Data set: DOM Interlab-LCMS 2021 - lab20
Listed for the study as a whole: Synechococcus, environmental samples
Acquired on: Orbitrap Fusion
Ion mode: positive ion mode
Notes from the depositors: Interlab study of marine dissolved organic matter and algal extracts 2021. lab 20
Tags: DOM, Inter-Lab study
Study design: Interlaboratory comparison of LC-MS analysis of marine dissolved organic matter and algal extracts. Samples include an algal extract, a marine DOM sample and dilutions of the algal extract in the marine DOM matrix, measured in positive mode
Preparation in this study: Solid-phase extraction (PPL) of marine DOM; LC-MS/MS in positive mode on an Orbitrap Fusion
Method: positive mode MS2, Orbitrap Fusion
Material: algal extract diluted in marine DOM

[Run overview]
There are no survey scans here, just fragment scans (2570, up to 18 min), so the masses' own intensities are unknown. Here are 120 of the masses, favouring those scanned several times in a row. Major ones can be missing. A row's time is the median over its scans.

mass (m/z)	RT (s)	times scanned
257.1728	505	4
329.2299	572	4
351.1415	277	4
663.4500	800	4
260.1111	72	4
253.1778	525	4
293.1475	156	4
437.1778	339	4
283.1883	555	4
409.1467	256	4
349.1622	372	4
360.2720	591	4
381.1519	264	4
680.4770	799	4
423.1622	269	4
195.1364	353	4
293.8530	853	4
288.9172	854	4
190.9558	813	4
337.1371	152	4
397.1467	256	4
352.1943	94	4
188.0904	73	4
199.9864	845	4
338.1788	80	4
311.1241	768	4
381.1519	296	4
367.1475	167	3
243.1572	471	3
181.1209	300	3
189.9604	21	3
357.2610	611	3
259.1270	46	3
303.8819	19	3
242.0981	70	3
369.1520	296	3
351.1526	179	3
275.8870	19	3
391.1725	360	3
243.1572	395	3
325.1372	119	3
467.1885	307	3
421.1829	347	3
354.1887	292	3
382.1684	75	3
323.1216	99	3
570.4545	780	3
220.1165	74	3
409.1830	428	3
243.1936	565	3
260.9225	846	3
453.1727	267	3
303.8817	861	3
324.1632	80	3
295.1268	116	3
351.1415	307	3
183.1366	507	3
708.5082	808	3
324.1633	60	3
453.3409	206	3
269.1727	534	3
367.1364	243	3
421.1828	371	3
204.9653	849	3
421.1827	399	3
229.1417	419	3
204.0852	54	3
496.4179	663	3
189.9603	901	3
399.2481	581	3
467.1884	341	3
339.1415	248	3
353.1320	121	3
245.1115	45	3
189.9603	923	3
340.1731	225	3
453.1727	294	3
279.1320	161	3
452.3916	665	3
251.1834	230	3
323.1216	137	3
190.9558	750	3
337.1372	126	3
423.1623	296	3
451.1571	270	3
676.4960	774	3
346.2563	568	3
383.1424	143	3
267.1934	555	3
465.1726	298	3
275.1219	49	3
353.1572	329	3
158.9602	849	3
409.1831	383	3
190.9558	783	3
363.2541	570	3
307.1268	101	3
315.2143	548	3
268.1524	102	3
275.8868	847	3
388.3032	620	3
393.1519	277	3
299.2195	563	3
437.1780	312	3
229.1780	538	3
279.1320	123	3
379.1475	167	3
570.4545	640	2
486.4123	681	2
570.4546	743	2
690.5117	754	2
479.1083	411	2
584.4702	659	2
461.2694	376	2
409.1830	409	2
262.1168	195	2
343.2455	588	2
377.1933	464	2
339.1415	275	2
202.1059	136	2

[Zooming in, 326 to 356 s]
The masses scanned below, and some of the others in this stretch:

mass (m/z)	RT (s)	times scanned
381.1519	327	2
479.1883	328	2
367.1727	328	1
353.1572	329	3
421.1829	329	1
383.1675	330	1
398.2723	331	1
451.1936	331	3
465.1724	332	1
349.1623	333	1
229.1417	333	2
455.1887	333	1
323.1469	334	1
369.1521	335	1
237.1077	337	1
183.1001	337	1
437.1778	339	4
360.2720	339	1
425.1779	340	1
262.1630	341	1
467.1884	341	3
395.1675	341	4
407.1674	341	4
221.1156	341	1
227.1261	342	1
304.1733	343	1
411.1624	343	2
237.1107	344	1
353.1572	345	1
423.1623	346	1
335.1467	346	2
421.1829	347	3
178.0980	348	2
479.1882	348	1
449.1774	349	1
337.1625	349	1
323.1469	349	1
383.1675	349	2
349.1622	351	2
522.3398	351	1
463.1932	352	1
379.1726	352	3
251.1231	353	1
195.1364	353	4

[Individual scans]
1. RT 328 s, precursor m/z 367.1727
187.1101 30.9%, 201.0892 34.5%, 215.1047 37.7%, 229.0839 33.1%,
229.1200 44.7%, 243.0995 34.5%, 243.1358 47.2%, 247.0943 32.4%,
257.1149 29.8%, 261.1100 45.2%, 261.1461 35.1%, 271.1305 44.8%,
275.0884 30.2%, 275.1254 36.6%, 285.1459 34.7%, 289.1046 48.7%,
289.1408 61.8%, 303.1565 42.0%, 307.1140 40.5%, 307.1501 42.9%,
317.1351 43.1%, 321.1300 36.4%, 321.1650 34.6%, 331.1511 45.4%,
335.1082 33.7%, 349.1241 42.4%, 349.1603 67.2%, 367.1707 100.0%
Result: Ion C19H27O7+, likely [M+H]+ of C19H26O7; structure open.
Fragment ions: 187.1101 = C13H15O+ (C6H12O6 lost); 201.0892 = C13H13O2+ (C6H14O5 lost); 215.1047 = C14H15O2+ (C5H12O5 lost); 229.1200 = C15H17O2+ (C4H10O5 lost); 243.1358 = C16H19O2+ (C3H8O5 lost); 247.0943 = C14H15O4+ (C5H12O3 lost); 257.1149 = C16H17O3+; 261.1100 = C15H17O4+ (C4H10O3 lost); 261.1461 = C16H21O3+ (C3H6O4 lost); 271.1305 = C17H19O3+; 275.1254 = C16H19O4+ (C3H8O3 lost); 285.1459 = C18H21O3+; 289.1046 = C16H17O5+; 289.1408 = C17H21O4+ (C2H6O3 lost); 303.1565 = C18H23O4+ (CH2O2 + H2O lost); 307.1140 = C16H19O6+ (C3H8O lost); 317.1351 = C18H21O5+; 321.1300 = C17H21O6+ (C2H6O lost); 331.1511 = C19H23O5+ (2 H2O lost); 367.1707 = C19H27O7+ precursor

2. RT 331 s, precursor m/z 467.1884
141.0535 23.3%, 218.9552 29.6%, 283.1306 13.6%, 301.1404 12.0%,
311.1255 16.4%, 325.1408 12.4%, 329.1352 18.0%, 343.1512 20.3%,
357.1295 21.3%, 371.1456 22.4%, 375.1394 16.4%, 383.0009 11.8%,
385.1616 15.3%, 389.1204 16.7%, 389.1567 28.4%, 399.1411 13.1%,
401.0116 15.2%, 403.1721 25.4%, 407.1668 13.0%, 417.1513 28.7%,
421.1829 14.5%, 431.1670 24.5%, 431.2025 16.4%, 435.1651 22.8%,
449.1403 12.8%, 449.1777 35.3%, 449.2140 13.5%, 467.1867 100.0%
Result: Ion C23H31O10+, likely [M+H]+ of C23H30O10; structure open.
Fragment ions: 141.0535 = C7H9O3+; 283.1306 = C18H19O3+ (C5H12O7 lost); 301.1404 = C18H21O4+ (C5H10O6 lost); 325.1408 = C20H21O4+; 329.1352 = C19H21O5+ (C4H10O5 lost); 343.1512 = C20H23O5+ (C3H8O5 lost); 357.1295 = C20H21O6+; 371.1456 = C21H23O6+; 375.1394 = C20H23O7+ (C3H8O3 lost); 385.1616 = C22H25O6+; 389.1204 = C20H21O8+; 389.1567 = C21H25O7+ (C2H6O3 lost); 399.1411 = C22H23O7+; 403.1721 = C22H27O7+ (CH2O2 + H2O lost); 407.1668 = C21H27O8+ (C2H4O2 lost); 417.1513 = C22H25O8+; 421.1829 = C22H29O8+ (CH2O2 lost); 431.1670 = C23H27O8+ (2 H2O lost); 449.1777 = C23H29O9+ (H2O lost); 467.1867 = C23H31O10+ precursor

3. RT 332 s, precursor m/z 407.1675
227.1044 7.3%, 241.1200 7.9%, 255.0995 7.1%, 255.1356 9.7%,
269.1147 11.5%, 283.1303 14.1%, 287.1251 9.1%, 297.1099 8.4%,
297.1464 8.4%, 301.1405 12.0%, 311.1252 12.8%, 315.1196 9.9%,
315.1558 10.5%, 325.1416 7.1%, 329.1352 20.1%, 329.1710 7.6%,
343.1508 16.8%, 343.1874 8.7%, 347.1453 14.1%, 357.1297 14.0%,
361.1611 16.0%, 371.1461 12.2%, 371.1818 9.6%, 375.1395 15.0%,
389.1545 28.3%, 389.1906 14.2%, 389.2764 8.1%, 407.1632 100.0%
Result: Mass differences fit 2 H2O to 371.1461, CH2O2 to 361.1611, C2H4O2 to 347.1453, CH2O2 + H2O to 343.1508.

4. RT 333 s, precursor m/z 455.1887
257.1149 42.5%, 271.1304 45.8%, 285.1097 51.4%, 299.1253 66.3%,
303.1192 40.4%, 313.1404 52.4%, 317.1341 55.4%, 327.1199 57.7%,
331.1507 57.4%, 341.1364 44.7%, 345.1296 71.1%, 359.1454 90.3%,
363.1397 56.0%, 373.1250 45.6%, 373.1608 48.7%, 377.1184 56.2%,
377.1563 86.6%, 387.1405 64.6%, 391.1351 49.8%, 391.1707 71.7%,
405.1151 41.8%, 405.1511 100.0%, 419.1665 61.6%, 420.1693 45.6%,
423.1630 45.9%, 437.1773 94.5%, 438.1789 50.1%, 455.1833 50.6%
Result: Ion C22H31O10+, likely [M+H]+ of C22H30O10; structure open.
Fragment ions: 257.1149 = C16H17O3+ (C6H14O7 lost); 271.1304 = C17H19O3+ (C5H12O7 lost); 303.1192 = C17H19O5+ (C5H12O5 lost); 313.1404 = C19H21O4+; 327.1199 = C19H19O5+; 331.1507 = C19H23O5+ (C3H8O5 lost); 345.1296 = C19H21O6+; 359.1454 = C20H23O6+; 363.1397 = C19H23O7+ (C3H8O3 lost); 373.1250 = C20H21O7+; 373.1608 = C21H25O6+; 377.1563 = C20H25O7+ (C2H6O3 lost); 387.1405 = C21H23O7+; 391.1351 = C20H23O8+; 391.1707 = C21H27O7+ (CH2O2 + H2O lost); 405.1511 = C21H25O8+; 419.1665 = C22H27O8+ (2 H2O lost); 437.1773 = C22H29O9+ (H2O lost); 455.1833 = C22H31O10+ precursor

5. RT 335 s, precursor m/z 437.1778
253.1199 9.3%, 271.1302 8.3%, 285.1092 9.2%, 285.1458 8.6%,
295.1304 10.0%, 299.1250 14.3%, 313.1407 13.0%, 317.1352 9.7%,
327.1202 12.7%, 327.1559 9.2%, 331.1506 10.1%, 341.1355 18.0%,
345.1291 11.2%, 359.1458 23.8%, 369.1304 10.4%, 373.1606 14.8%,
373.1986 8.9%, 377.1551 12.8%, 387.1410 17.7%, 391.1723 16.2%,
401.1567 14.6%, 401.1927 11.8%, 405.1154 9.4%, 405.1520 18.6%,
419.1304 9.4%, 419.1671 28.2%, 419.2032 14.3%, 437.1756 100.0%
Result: Ion C22H29O9+, likely [M+H]+ of C22H28O9; structure open.
Fragment ions: 253.1199 = C17H17O2+ (C5H12O7 lost); 271.1302 = C17H19O3+ (C5H10O6 lost); 285.1092 = C17H17O4+ (C5H12O5 lost); 285.1458 = C18H21O3+ (C4H8O6 lost); 295.1304 = C19H19O3+; 299.1250 = C18H19O4+ (C4H10O5 lost); 313.1407 = C19H21O4+ (C3H8O5 lost); 317.1352 = C18H21O5+ (C4H8O4 lost); 327.1202 = C19H19O5+; 327.1559 = C20H23O4+ (C2H6O5 lost); 331.1506 = C19H23O5+ (C3H6O4 lost); 341.1355 = C20H21O5+; 359.1458 = C20H23O6+ (C2H6O3 lost); 369.1304 = C21H21O6+; 373.1606 = C21H25O6+ (CH2O2 + H2O lost); 377.1551 = C20H25O7+ (C2H4O2 lost); 387.1410 = C21H23O7+; 391.1723 = C21H27O7+ (CH2O2 lost); 401.1567 = C22H25O7+ (2 H2O lost); 419.1671 = C22H27O8+ (H2O lost); 437.1756 = C22H29O9+ precursor

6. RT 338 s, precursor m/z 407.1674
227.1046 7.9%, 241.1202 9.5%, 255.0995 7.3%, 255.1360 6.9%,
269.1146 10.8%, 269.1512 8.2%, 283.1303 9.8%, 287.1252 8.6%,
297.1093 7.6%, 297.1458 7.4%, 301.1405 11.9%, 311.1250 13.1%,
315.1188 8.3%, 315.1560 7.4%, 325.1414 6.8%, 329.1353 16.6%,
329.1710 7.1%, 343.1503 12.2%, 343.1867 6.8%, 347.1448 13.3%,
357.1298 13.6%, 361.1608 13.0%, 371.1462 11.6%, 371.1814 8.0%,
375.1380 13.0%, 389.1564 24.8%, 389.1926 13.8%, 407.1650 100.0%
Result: Ion C21H27O8+, likely [M+H]+ of C21H26O8; structure open.
Fragment ions: 227.1046 = C15H15O2+ (C6H12O6 lost); 241.1202 = C16H17O2+ (C5H10O6 lost); 255.0995 = C16H15O3+ (C5H12O5 lost); 255.1360 = C17H19O2+ (C4H8O6 lost); 269.1146 = C17H17O3+ (C4H10O5 lost); 269.1512 = C18H21O2+ (C3H6O6 lost); 283.1303 = C18H19O3+ (C3H8O5 lost); 287.1252 = C17H19O4+ (C4H8O4 lost); 297.1093 = C18H17O4+; 297.1458 = C19H21O3+ (C2H6O5 lost); 301.1405 = C18H21O4+ (C3H6O4 lost); 311.1250 = C19H19O4+; 315.1560 = C19H23O4+ (C2H4O4 lost); 325.1414 = C20H21O4+; 329.1353 = C19H21O5+ (C2H6O3 lost); 329.1710 = C20H25O4+ (CH2O4 lost); 343.1503 = C20H23O5+ (CH2O2 + H2O lost); 347.1448 = C19H23O6+ (C2H4O2 lost); 357.1298 = C20H21O6+; 361.1608 = C20H25O6+ (CH2O2 lost); 371.1462 = C21H23O6+ (2 H2O lost); 389.1564 = C21H25O7+ (H2O lost); 407.1650 = C21H27O8+ precursor

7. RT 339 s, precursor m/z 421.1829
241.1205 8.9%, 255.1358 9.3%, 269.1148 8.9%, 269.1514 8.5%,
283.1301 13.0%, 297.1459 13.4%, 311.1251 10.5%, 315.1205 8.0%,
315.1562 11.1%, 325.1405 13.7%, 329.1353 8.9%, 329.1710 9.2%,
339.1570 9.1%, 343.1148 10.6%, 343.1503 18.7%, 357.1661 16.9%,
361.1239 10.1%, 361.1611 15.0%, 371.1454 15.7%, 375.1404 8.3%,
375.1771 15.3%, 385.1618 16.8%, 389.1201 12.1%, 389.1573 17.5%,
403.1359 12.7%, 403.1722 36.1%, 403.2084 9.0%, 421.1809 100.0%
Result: Ion C22H29O8+, likely [M+H]+ of C22H28O8; structure open.
Fragment ions: 241.1205 = C16H17O2+ (C6H12O6 lost); 255.1358 = C17H19O2+ (C5H10O6 lost); 269.1148 = C17H17O3+ (C5H12O5 lost); 269.1514 = C18H21O2+ (C4H8O6 lost); 283.1301 = C18H19O3+ (C4H10O5 lost); 297.1459 = C19H21O3+ (C3H8O5 lost); 311.1251 = C19H19O4+; 315.1205 = C18H19O5+ (C4H10O3 lost); 315.1562 = C19H23O4+ (C3H6O4 lost); 325.1405 = C20H21O4+; 329.1353 = C19H21O5+ (C3H8O3 lost); 329.1710 = C20H25O4+ (C2H4O4 lost); 339.1570 = C21H23O4+; 343.1148 = C19H19O6+; 343.1503 = C20H23O5+ (C2H6O3 lost); 357.1661 = C21H25O5+ (CH2O2 + H2O lost); 361.1239 = C19H21O7+ (C3H8O lost); 361.1611 = C20H25O6+ (C2H4O2 lost); 371.1454 = C21H23O6+; 375.1404 = C20H23O7+ (C2H6O lost); 375.1771 = C21H27O6+ (CH2O2 lost); 385.1618 = C22H25O6+ (2 H2O lost); 403.1722 = C22H27O7+ (H2O lost); 421.1809 = C22H29O8+ precursor

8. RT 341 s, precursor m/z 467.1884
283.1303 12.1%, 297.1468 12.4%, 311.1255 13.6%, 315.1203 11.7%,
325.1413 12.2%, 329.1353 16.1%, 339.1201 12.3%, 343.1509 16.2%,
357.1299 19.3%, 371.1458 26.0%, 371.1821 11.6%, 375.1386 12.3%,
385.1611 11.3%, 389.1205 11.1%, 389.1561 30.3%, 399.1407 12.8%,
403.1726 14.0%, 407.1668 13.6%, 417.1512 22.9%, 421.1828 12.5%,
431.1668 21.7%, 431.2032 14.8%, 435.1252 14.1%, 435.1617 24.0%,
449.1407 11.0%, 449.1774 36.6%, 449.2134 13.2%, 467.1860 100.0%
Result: Ion C23H31O10+, likely [M+H]+ of C23H30O10; structure open.
Fragment ions: 283.1303 = C18H19O3+ (C5H12O7 lost); 297.1468 = C19H21O3+ (C4H10O7 lost); 315.1203 = C18H19O5+ (C5H12O5 lost); 325.1413 = C20H21O4+; 329.1353 = C19H21O5+ (C4H10O5 lost); 339.1201 = C20H19O5+; 343.1509 = C20H23O5+ (C3H8O5 lost); 357.1299 = C20H21O6+; 371.1458 = C21H23O6+; 371.1821 = C22H27O5+ (CH4O5 lost); 385.1611 = C22H25O6+; 389.1205 = C20H21O8+; 389.1561 = C21H25O7+ (C2H6O3 lost); 399.1407 = C22H23O7+; 403.1726 = C22H27O7+ (CH2O2 + H2O lost); 407.1668 = C21H27O8+ (C2H4O2 lost); 417.1512 = C22H25O8+; 421.1828 = C22H29O8+ (CH2O2 lost); 431.1668 = C23H27O8+ (2 H2O lost); 435.1617 = C22H27O9+ (CH4O lost); 449.1774 = C23H29O9+ (H2O lost); 467.1860 = C23H31O10+ precursor

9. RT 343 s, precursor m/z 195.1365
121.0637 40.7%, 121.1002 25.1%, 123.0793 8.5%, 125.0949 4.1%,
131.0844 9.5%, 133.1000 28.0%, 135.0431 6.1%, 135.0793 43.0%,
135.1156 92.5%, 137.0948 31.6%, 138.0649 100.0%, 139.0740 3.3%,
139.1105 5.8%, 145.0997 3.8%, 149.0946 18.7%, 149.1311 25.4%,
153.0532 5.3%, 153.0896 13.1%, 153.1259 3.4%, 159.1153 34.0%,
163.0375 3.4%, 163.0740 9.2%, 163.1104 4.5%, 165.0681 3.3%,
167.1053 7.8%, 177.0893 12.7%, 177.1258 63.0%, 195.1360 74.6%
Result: Ion formula C12H19O2+; adduct and structure open.
Fragment ions: 121.0637 = C8H9O+ (C4H10O lost); 121.1002 = C9H13+ (C3H6O2 lost); 123.0793 = C8H11O+ (C4H8O lost); 125.0949 = C8H13O+ (C4H6O lost); 131.0844 = C10H11+; 133.1000 = C10H13+ (C2H6O2 lost); 135.0793 = C9H11O+ (C3H8O lost); 135.1156 = C10H15+ (C2H4O2 lost); 137.0948 = C9H13O+ (C3H6O lost); 139.1105 = C9H15O+ (C3H4O lost); 149.0946 = C10H13O+ (C2H6O lost); 149.1311 = C11H17+ (CH2O2 lost); 153.0896 = C9H13O2+ (C3H6 lost); 159.1153 = C12H15+ (2 H2O lost); 163.1104 = C11H15O+ (CH4O lost); 167.1053 = C10H15O2+ (C2H4 lost); 177.1258 = C12H17O+ (H2O lost); 195.1360 = C12H19O2+ precursor

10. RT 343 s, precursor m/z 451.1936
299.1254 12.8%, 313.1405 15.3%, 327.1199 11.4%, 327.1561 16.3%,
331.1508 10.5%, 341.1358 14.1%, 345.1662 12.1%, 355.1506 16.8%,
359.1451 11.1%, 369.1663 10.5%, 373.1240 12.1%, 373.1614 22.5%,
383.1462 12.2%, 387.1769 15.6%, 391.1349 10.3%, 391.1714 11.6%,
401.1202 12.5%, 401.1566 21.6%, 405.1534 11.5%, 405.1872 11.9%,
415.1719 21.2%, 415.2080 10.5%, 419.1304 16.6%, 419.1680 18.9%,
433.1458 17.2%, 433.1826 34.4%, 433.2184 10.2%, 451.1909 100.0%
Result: Ion C23H31O9+, likely [M+H]+ of C23H30O9; structure open.
Fragment ions: 299.1254 = C18H19O4+ (C5H12O5 lost); 313.1405 = C19H21O4+ (C4H10O5 lost); 327.1561 = C20H23O4+ (C3H8O5 lost); 331.1508 = C19H23O5+ (C4H8O4 lost); 341.1358 = C20H21O5+; 345.1662 = C20H25O5+ (C3H6O4 lost); 355.1506 = C21H23O5+; 359.1451 = C20H23O6+ (C3H8O3 lost); 369.1663 = C22H25O5+; 373.1240 = C20H21O7+; 373.1614 = C21H25O6+ (C2H6O3 lost); 383.1462 = C22H23O6+; 387.1769 = C22H27O6+ (CH2O2 + H2O lost); 391.1349 = C20H23O8+ (C3H8O lost); 391.1714 = C21H27O7+ (C2H4O2 lost); 401.1566 = C22H25O7+; 405.1872 = C22H29O7+ (CH2O2 lost); 415.1719 = C23H27O7+ (2 H2O lost); 433.1826 = C23H29O8+ (H2O lost); 451.1909 = C23H31O9+ precursor

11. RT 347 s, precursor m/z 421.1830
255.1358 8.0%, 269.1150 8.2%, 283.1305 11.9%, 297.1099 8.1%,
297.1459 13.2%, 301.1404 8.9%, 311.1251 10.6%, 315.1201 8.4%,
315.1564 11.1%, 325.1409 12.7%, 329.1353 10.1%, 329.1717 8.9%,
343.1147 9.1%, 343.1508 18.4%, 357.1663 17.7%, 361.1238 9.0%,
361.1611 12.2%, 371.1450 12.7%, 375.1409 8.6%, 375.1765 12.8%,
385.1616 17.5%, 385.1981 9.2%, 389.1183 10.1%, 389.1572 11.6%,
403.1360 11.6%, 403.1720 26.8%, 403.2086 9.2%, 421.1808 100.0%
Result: Ion formula C22H29O8+; adduct and structure open.
Fragment ions: 255.1358 = C17H19O2+ (C5H10O6 lost); 269.1150 = C17H17O3+ (C5H12O5 lost); 283.1305 = C18H19O3+ (C4H10O5 lost); 297.1459 = C19H21O3+ (C3H8O5 lost); 301.1404 = C18H21O4+ (C4H8O4 lost); 311.1251 = C19H19O4+; 315.1201 = C18H19O5+ (C4H10O3 lost); 315.1564 = C19H23O4+ (C3H6O4 lost); 325.1409 = C20H21O4+; 329.1353 = C19H21O5+ (C3H8O3 lost); 329.1717 = C20H25O4+ (C2H4O4 lost); 343.1147 = C19H19O6+; 343.1508 = C20H23O5+ (C2H6O3 lost); 357.1663 = C21H25O5+ (CH2O2 + H2O lost); 361.1611 = C20H25O6+ (C2H4O2 lost); 371.1450 = C21H23O6+; 375.1409 = C20H23O7+ (C2H6O lost); 375.1765 = C21H27O6+ (CH2O2 lost); 385.1616 = C22H25O6+ (2 H2O lost); 403.1720 = C22H27O7+ (H2O lost); 421.1808 = C22H29O8+ precursor

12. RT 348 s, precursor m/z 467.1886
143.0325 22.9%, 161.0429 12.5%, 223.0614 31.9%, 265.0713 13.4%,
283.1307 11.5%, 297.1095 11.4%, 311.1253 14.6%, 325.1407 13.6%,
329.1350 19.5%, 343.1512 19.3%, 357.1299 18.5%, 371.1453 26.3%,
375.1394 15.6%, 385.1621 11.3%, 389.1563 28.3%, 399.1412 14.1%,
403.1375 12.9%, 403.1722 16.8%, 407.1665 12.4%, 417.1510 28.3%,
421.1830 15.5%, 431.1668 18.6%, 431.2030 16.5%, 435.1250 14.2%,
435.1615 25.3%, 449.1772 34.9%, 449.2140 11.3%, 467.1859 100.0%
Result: Ion C23H31O10+, likely [M+H]+ of C23H30O10; structure open.
Fragment ions: 143.0325 = C6H7O4+; 161.0429 = C6H9O5+; 283.1307 = C18H19O3+ (C5H12O7 lost); 325.1407 = C20H21O4+; 329.1350 = C19H21O5+ (C4H10O5 lost); 343.1512 = C20H23O5+ (C3H8O5 lost); 357.1299 = C20H21O6+; 371.1453 = C21H23O6+; 375.1394 = C20H23O7+ (C3H8O3 lost); 385.1621 = C22H25O6+; 389.1563 = C21H25O7+ (C2H6O3 lost); 399.1412 = C22H23O7+; 403.1722 = C22H27O7+ (CH2O2 + H2O lost); 407.1665 = C21H27O8+ (C2H4O2 lost); 417.1510 = C22H25O8+; 421.1830 = C22H29O8+ (CH2O2 lost); 431.1668 = C23H27O8+ (2 H2O lost); 435.1615 = C22H27O9+ (CH4O lost); 449.1772 = C23H29O9+ (H2O lost); 467.1859 = C23H31O10+ precursor

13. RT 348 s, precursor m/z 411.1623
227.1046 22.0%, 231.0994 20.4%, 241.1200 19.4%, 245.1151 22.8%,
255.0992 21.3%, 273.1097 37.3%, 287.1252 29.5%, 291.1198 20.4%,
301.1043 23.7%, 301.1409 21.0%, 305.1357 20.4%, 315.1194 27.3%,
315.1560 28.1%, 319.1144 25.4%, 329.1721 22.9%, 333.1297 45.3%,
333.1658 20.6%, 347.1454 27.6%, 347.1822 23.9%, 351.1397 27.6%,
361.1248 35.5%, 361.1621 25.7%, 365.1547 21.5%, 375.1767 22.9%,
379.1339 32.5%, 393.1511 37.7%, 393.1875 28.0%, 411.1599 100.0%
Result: Ion C20H27O9+, likely [M+H]+ of C20H26O9; structure open.
Fragment ions: 227.1046 = C15H15O2+ (C5H12O7 lost); 231.0994 = C14H15O3+ (C6H12O6 lost); 241.1200 = C16H17O2+ (C4H10O7 lost); 245.1151 = C15H17O3+ (C5H10O6 lost); 273.1097 = C16H17O4+ (C4H10O5 lost); 287.1252 = C17H19O4+ (C3H8O5 lost); 291.1198 = C16H19O5+ (C4H8O4 lost); 301.1043 = C17H17O5+; 301.1409 = C18H21O4+ (C2H6O5 lost); 305.1357 = C17H21O5+ (C3H6O4 lost); 315.1194 = C18H19O5+; 315.1560 = C19H23O4+ (CH4O5 lost); 319.1144 = C17H19O6+ (C3H8O3 lost); 333.1297 = C18H21O6+ (C2H6O3 lost); 333.1658 = C19H25O5+ (CH2O4 lost); 347.1454 = C19H23O6+ (CH2O2 + H2O lost); 351.1397 = C18H23O7+ (C2H4O2 lost); 361.1248 = C19H21O7+; 393.1511 = C20H25O8+ (H2O lost); 411.1599 = C20H27O9+ precursor

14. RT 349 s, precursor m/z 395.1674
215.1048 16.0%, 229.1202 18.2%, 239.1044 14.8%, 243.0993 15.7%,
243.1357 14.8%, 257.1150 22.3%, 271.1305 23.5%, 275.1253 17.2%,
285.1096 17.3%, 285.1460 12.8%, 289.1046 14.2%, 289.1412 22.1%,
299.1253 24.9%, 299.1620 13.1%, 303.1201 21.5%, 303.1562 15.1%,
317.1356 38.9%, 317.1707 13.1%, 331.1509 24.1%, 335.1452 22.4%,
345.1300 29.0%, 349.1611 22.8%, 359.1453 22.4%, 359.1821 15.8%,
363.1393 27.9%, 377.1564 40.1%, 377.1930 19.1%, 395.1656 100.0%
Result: Ion C20H27O8+, likely [M+H]+ of C20H26O8; structure open.
Fragment ions: 215.1048 = C14H15O2+ (C6H12O6 lost); 229.1202 = C15H17O2+ (C5H10O6 lost); 243.0993 = C15H15O3+ (C5H12O5 lost); 243.1357 = C16H19O2+ (C4H8O6 lost); 257.1150 = C16H17O3+ (C4H10O5 lost); 271.1305 = C17H19O3+ (C3H8O5 lost); 275.1253 = C16H19O4+ (C4H8O4 lost); 285.1096 = C17H17O4+; 285.1460 = C18H21O3+ (C2H6O5 lost); 289.1046 = C16H17O5+ (C4H10O3 lost); 289.1412 = C17H21O4+ (C3H6O4 lost); 299.1253 = C18H19O4+; 299.1620 = C19H23O3+ (CH4O5 lost); 303.1201 = C17H19O5+ (C3H8O3 lost); 303.1562 = C18H23O4+ (C2H4O4 lost); 317.1356 = C18H21O5+ (C2H6O3 lost); 331.1509 = C19H23O5+ (CH2O2 + H2O lost); 335.1452 = C18H23O6+ (C2H4O2 lost); 345.1300 = C19H21O6+; 349.1611 = C19H25O6+ (CH2O2 lost); 359.1453 = C20H23O6+ (2 H2O lost); 377.1564 = C20H25O7+ (H2O lost); 395.1656 = C20H27O8+ precursor

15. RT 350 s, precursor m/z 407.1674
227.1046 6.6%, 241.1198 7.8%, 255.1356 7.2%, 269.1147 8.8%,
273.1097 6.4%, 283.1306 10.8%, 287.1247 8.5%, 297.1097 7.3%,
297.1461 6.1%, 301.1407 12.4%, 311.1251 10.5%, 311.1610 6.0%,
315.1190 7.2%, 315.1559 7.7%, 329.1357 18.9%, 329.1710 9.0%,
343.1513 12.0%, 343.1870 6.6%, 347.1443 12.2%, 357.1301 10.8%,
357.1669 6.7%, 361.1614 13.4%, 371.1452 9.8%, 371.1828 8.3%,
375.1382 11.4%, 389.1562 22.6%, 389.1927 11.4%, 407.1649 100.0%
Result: Ion formula C21H27O8+; adduct and structure open.
Fragment ions: 227.1046 = C15H15O2+ (C6H12O6 lost); 241.1198 = C16H17O2+ (C5H10O6 lost); 255.1356 = C17H19O2+ (C4H8O6 lost); 269.1147 = C17H17O3+ (C4H10O5 lost); 273.1097 = C16H17O4+ (C5H10O4 lost); 283.1306 = C18H19O3+ (C3H8O5 lost); 287.1247 = C17H19O4+ (C4H8O4 lost); 297.1097 = C18H17O4+; 297.1461 = C19H21O3+ (C2H6O5 lost); 301.1407 = C18H21O4+ (C3H6O4 lost); 311.1251 = C19H19O4+; 311.1610 = C20H23O3+ (CH4O5 lost); 315.1190 = C18H19O5+ (C3H8O3 lost); 315.1559 = C19H23O4+ (C2H4O4 lost); 329.1357 = C19H21O5+ (C2H6O3 lost); 329.1710 = C20H25O4+ (CH2O4 lost); 343.1513 = C20H23O5+ (CH2O2 + H2O lost); 357.1301 = C20H21O6+; 361.1614 = C20H25O6+ (CH2O2 lost); 371.1452 = C21H23O6+ (2 H2O lost); 389.1562 = C21H25O7+ (H2O lost); 407.1649 = C21H27O8+ precursor

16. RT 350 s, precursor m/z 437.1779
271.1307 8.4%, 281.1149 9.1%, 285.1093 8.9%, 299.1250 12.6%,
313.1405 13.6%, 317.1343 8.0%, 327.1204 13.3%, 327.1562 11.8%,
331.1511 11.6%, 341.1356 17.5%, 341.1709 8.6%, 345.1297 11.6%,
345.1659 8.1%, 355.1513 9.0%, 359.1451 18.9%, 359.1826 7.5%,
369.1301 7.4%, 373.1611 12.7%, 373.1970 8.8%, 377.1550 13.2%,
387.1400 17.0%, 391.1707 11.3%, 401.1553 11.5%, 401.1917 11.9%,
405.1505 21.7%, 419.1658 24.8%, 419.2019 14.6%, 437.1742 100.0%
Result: Ion C22H29O9+, likely [M+H]+ of C22H28O9; structure open.
Fragment ions: 271.1307 = C17H19O3+ (C5H10O6 lost); 285.1093 = C17H17O4+ (C5H12O5 lost); 299.1250 = C18H19O4+ (C4H10O5 lost); 313.1405 = C19H21O4+ (C3H8O5 lost); 327.1204 = C19H19O5+; 327.1562 = C20H23O4+ (C2H6O5 lost); 331.1511 = C19H23O5+ (C3H6O4 lost); 341.1356 = C20H21O5+; 341.1709 = C21H25O4+ (CH4O5 lost); 345.1297 = C19H21O6+ (C3H8O3 lost); 345.1659 = C20H25O5+ (C2H4O4 lost); 355.1513 = C21H23O5+; 359.1451 = C20H23O6+ (C2H6O3 lost); 359.1826 = C21H27O5+ (CH2O4 lost); 369.1301 = C21H21O6+; 373.1611 = C21H25O6+ (CH2O2 + H2O lost); 377.1550 = C20H25O7+ (C2H4O2 lost); 387.1400 = C21H23O7+; 391.1707 = C21H27O7+ (CH2O2 lost); 401.1553 = C22H25O7+ (2 H2O lost); 405.1505 = C21H25O8+ (CH4O lost); 419.1658 = C22H27O8+ (H2O lost); 437.1742 = C22H29O9+ precursor

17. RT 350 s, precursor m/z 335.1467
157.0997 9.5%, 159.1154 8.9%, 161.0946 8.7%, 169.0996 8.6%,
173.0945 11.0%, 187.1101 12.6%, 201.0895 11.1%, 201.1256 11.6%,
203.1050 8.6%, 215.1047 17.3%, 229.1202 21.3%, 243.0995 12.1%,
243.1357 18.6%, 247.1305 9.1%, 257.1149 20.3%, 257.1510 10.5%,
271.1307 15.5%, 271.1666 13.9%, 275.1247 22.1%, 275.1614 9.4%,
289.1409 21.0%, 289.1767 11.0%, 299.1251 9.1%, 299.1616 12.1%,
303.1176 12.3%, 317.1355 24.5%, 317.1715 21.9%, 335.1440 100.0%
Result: Ion formula C18H23O6+; adduct and structure open.
Fragment ions: 157.0997 = C12H13+ (C6H10O6 lost); 159.1154 = C12H15+ (C6H8O6 lost); 161.0946 = C11H13O+ (C7H10O5 lost); 169.0996 = C13H13+ (C5H10O6 lost); 173.0945 = C12H13O+ (C6H10O5 lost); 187.1101 = C13H15O+ (C5H8O5 lost); 201.0895 = C13H13O2+ (C5H10O4 lost); 201.1256 = C14H17O+ (C4H6O5 lost); 203.1050 = C13H15O2+ (C5H8O4 lost); 215.1047 = C14H15O2+ (C4H8O4 lost); 229.1202 = C15H17O2+ (C3H6O4 lost); 243.0995 = C15H15O3+ (C3H8O3 lost); 243.1357 = C16H19O2+ (C2H4O4 lost); 247.1305 = C15H19O3+ (C3H4O3 lost); 257.1149 = C16H17O3+ (C2H6O3 lost); 257.1510 = C17H21O2+ (CH2O4 lost); 271.1307 = C17H19O3+ (CH2O2 + H2O lost); 275.1247 = C16H19O4+ (C2H4O2 lost); 289.1409 = C17H21O4+ (CH2O2 lost); 299.1251 = C18H19O4+ (2 H2O lost); 317.1355 = C18H21O5+ (H2O lost); 335.1440 = C18H23O6+ precursor

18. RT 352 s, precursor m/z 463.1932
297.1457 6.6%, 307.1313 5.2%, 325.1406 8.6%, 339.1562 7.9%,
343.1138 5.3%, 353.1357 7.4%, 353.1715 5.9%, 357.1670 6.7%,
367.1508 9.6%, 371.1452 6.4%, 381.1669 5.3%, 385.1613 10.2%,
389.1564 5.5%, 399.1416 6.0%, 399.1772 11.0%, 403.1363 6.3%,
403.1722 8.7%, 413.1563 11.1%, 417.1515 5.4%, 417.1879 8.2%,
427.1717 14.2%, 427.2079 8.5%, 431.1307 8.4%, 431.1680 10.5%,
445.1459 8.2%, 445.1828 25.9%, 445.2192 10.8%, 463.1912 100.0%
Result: Ion C24H31O9+, likely [M+H]+ of C24H30O9; structure open.
Fragment ions: 297.1457 = C19H21O3+ (C5H10O6 lost); 325.1406 = C20H21O4+ (C4H10O5 lost); 339.1562 = C21H23O4+ (C3H8O5 lost); 343.1138 = C19H19O6+ (C5H12O3 lost); 353.1357 = C21H21O5+; 353.1715 = C22H25O4+ (C2H6O5 lost); 357.1670 = C21H25O5+ (C3H6O4 lost); 367.1508 = C22H23O5+; 371.1452 = C21H23O6+ (C3H8O3 lost); 381.1669 = C23H25O5+; 385.1613 = C22H25O6+ (C2H6O3 lost); 389.1564 = C21H25O7+ (C3H6O2 lost); 399.1772 = C23H27O6+ (CH2O2 + H2O lost); 403.1363 = C21H23O8+ (C3H8O lost); 403.1722 = C22H27O7+ (C2H4O2 lost); 413.1563 = C23H25O7+; 417.1515 = C22H25O8+ (C2H6O lost); 417.1879 = C23H29O7+ (CH2O2 lost); 427.1717 = C24H27O7+ (2 H2O lost); 445.1828 = C24H29O8+ (H2O lost); 463.1912 = C24H31O9+ precursor

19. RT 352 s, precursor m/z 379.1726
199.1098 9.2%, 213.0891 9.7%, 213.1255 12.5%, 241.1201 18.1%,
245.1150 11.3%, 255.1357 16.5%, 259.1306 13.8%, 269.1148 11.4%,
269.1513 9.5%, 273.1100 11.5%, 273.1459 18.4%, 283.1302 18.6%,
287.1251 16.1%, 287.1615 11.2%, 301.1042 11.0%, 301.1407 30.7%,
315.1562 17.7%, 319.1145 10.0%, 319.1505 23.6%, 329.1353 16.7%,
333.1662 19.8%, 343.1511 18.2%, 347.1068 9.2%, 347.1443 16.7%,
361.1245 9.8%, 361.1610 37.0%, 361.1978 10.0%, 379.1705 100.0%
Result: Ion formula C20H27O7+; adduct and structure open.
Fragment ions: 199.1098 = C14H15O+ (C6H12O6 lost); 213.0891 = C14H13O2+ (C6H14O5 lost); 213.1255 = C15H17O+ (C5H10O6 lost); 241.1201 = C16H17O2+ (C4H10O5 lost); 245.1150 = C15H17O3+ (C5H10O4 lost); 255.1357 = C17H19O2+ (C3H8O5 lost); 259.1306 = C16H19O3+ (C4H8O4 lost); 269.1148 = C17H17O3+; 269.1513 = C18H21O2+ (C2H6O5 lost); 273.1100 = C16H17O4+ (C4H10O3 lost); 273.1459 = C17H21O3+ (C3H6O4 lost); 283.1302 = C18H19O3+; 287.1251 = C17H19O4+ (C3H8O3 lost); 287.1615 = C18H23O3+ (C2H4O4 lost); 301.1042 = C17H17O5+; 301.1407 = C18H21O4+ (C2H6O3 lost); 315.1562 = C19H23O4+ (CH2O2 + H2O lost); 319.1145 = C17H19O6+ (C3H8O lost); 319.1505 = C18H23O5+ (C2H4O2 lost); 329.1353 = C19H21O5+; 333.1662 = C19H25O5+ (CH2O2 lost); 343.1511 = C20H23O5+ (2 H2O lost); 361.1610 = C20H25O6+ (H2O lost); 379.1705 = C20H27O7+ precursor

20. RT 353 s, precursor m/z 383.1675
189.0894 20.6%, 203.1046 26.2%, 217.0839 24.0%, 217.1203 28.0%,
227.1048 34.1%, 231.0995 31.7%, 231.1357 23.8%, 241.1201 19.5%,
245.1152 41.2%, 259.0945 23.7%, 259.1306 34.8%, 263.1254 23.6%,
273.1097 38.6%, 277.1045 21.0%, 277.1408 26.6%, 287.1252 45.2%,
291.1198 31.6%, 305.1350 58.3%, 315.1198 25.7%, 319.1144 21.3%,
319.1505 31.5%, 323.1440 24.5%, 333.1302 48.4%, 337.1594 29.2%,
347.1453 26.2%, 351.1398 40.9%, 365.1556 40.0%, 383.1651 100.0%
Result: Ion C19H27O8+, likely [M+H]+ of C19H26O8; structure open.
Fragment ions: 189.0894 = C12H13O2+ (C7H14O6 lost); 203.1046 = C13H15O2+ (C6H12O6 lost); 217.0839 = C13H13O3+ (C6H14O5 lost); 217.1203 = C14H17O2+ (C5H10O6 lost); 231.0995 = C14H15O3+ (C5H12O5 lost); 231.1357 = C15H19O2+ (C4H8O6 lost); 241.1201 = C16H17O2+; 245.1152 = C15H17O3+ (C4H10O5 lost); 259.1306 = C16H19O3+ (C3H8O5 lost); 263.1254 = C15H19O4+ (C4H8O4 lost); 273.1097 = C16H17O4+; 277.1045 = C15H17O5+ (C4H10O3 lost); 277.1408 = C16H21O4+ (C3H6O4 lost); 287.1252 = C17H19O4+; 291.1198 = C16H19O5+ (C3H8O3 lost); 305.1350 = C17H21O5+ (C2H6O3 lost); 315.1198 = C18H19O5+; 319.1144 = C17H19O6+; 319.1505 = C18H23O5+ (CH2O2 + H2O lost); 333.1302 = C18H21O6+; 347.1453 = C19H23O6+ (2 H2O lost); 351.1398 = C18H23O7+ (CH4O lost); 365.1556 = C19H25O7+ (H2O lost); 383.1651 = C19H27O8+ precursor

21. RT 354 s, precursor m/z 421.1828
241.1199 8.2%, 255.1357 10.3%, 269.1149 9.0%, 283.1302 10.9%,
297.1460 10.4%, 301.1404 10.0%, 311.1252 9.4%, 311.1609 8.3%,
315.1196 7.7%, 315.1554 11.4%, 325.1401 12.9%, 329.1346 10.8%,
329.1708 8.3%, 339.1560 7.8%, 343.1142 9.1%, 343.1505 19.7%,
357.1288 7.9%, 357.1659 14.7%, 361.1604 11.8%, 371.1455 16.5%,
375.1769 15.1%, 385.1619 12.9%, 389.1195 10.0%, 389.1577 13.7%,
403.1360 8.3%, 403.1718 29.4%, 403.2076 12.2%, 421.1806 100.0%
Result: Ion C22H29O8+, likely [M+H]+ of C22H28O8; structure open.
Fragment ions: 241.1199 = C16H17O2+ (C6H12O6 lost); 255.1357 = C17H19O2+ (C5H10O6 lost); 269.1149 = C17H17O3+ (C5H12O5 lost); 283.1302 = C18H19O3+ (C4H10O5 lost); 297.1460 = C19H21O3+ (C3H8O5 lost); 301.1404 = C18H21O4+ (C4H8O4 lost); 311.1252 = C19H19O4+; 311.1609 = C20H23O3+ (C2H6O5 lost); 315.1196 = C18H19O5+ (C4H10O3 lost); 315.1554 = C19H23O4+ (C3H6O4 lost); 325.1401 = C20H21O4+; 329.1346 = C19H21O5+ (C3H8O3 lost); 329.1708 = C20H25O4+ (C2H4O4 lost); 339.1560 = C21H23O4+; 343.1142 = C19H19O6+; 343.1505 = C20H23O5+ (C2H6O3 lost); 357.1659 = C21H25O5+ (CH2O2 + H2O lost); 361.1604 = C20H25O6+ (C2H4O2 lost); 371.1455 = C21H23O6+; 375.1769 = C21H27O6+ (CH2O2 lost); 385.1619 = C22H25O6+ (2 H2O lost); 403.1718 = C22H27O7+ (H2O lost); 421.1806 = C22H29O8+ precursor

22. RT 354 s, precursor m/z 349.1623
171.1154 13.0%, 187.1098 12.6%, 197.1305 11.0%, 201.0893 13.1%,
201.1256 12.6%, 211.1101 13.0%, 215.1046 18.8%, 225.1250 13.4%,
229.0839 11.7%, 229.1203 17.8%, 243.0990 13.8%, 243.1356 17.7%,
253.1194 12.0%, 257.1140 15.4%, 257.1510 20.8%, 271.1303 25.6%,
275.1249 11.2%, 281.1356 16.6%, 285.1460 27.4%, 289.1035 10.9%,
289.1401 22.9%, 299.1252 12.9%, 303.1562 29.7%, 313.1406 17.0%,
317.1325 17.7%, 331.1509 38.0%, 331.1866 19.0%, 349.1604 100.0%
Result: Ion formula C19H25O6+; adduct and structure open.
Fragment ions: 171.1154 = C13H15+ (C6H10O6 lost); 187.1098 = C13H15O+ (C6H10O5 lost); 197.1305 = C15H17+ (C4H8O6 lost); 201.0893 = C13H13O2+ (C6H12O4 lost); 201.1256 = C14H17O+ (C5H8O5 lost); 211.1101 = C15H15O+ (C4H10O5 lost); 215.1046 = C14H15O2+ (C5H10O4 lost); 225.1250 = C16H17O+ (C3H8O5 lost); 229.0839 = C14H13O3+ (C5H12O3 lost); 229.1203 = C15H17O2+ (C4H8O4 lost); 243.0990 = C15H15O3+ (C4H10O3 lost); 243.1356 = C16H19O2+ (C3H6O4 lost); 253.1194 = C17H17O2+; 257.1140 = C16H17O3+ (C3H8O3 lost); 257.1510 = C17H21O2+ (C2H4O4 lost); 271.1303 = C17H19O3+ (C2H6O3 lost); 275.1249 = C16H19O4+ (C3H6O2 lost); 281.1356 = C15H21O5+ (C4H4O lost); 285.1460 = C18H21O3+ (CH2O2 + H2O lost); 289.1035 = C16H17O5+ (C3H8O lost); 289.1401 = C17H21O4+ (C2H4O2 lost); 299.1252 = C18H19O4+; 303.1562 = C18H23O4+ (CH2O2 lost); 313.1406 = C19H21O4+ (2 H2O lost); 331.1509 = C19H23O5+ (H2O lost); 349.1604 = C19H25O6+ precursor

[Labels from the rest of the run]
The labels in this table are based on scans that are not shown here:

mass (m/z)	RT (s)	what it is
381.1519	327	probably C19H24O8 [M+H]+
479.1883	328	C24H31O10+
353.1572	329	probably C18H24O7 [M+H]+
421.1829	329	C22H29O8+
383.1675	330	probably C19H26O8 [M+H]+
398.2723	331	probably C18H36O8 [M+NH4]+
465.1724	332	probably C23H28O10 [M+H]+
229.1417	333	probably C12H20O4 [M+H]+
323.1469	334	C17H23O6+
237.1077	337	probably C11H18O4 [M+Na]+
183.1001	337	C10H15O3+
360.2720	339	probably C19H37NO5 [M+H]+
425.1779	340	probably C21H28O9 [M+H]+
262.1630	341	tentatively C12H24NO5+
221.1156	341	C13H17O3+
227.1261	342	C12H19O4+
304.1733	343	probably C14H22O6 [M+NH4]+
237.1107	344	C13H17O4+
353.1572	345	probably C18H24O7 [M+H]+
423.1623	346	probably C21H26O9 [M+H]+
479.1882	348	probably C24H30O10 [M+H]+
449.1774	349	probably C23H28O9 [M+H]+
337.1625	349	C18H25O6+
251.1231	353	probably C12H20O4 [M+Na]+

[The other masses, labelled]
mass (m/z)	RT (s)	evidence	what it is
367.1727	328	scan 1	probably C19H26O7 [M+H]+
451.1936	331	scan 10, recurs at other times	probably C23H30O9 [M+H]+ (perhaps background, or a peak's tail)
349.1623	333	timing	probably [M+H-H2O]+ of the molecule that gives 367.1727 (C19H26O7)
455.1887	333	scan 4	probably C22H30O10 [M+H]+
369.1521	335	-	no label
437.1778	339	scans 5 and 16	probably C22H28O9 [M+H]+
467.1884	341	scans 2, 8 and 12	probably C23H30O10 [M+H]+
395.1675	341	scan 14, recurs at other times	probably C20H26O8 [M+H]+ (perhaps background, or a peak's tail)
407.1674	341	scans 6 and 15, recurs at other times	probably C21H26O8 [M+H]+ (perhaps background, or a peak's tail)
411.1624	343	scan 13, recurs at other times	probably C20H26O9 [M+H]+ (perhaps background, or a peak's tail)
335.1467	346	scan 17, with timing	probably [M+H-H2O]+ of the molecule that gives 353.1572 (C18H24O7)
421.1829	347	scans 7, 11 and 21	probably C22H28O8 [M+H]+
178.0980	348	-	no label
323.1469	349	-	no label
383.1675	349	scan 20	probably C19H26O8 [M+H]+
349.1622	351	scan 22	C19H25O6+
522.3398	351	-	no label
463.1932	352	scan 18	probably C24H30O9 [M+H]+
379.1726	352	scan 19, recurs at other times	C20H27O7+ (perhaps background, or a peak's tail)
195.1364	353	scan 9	C12H19O2+

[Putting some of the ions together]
- At 328 s, 2 masses probably come from one molecule, C19H26O7: 367.1727 [M+H]+ and 349.1623 [M+H-H2O]+.
- At 345 s, 2 masses probably come from one molecule, C18H24O7: 353.1572 [M+H]+ and 335.1467 [M+H-H2O]+.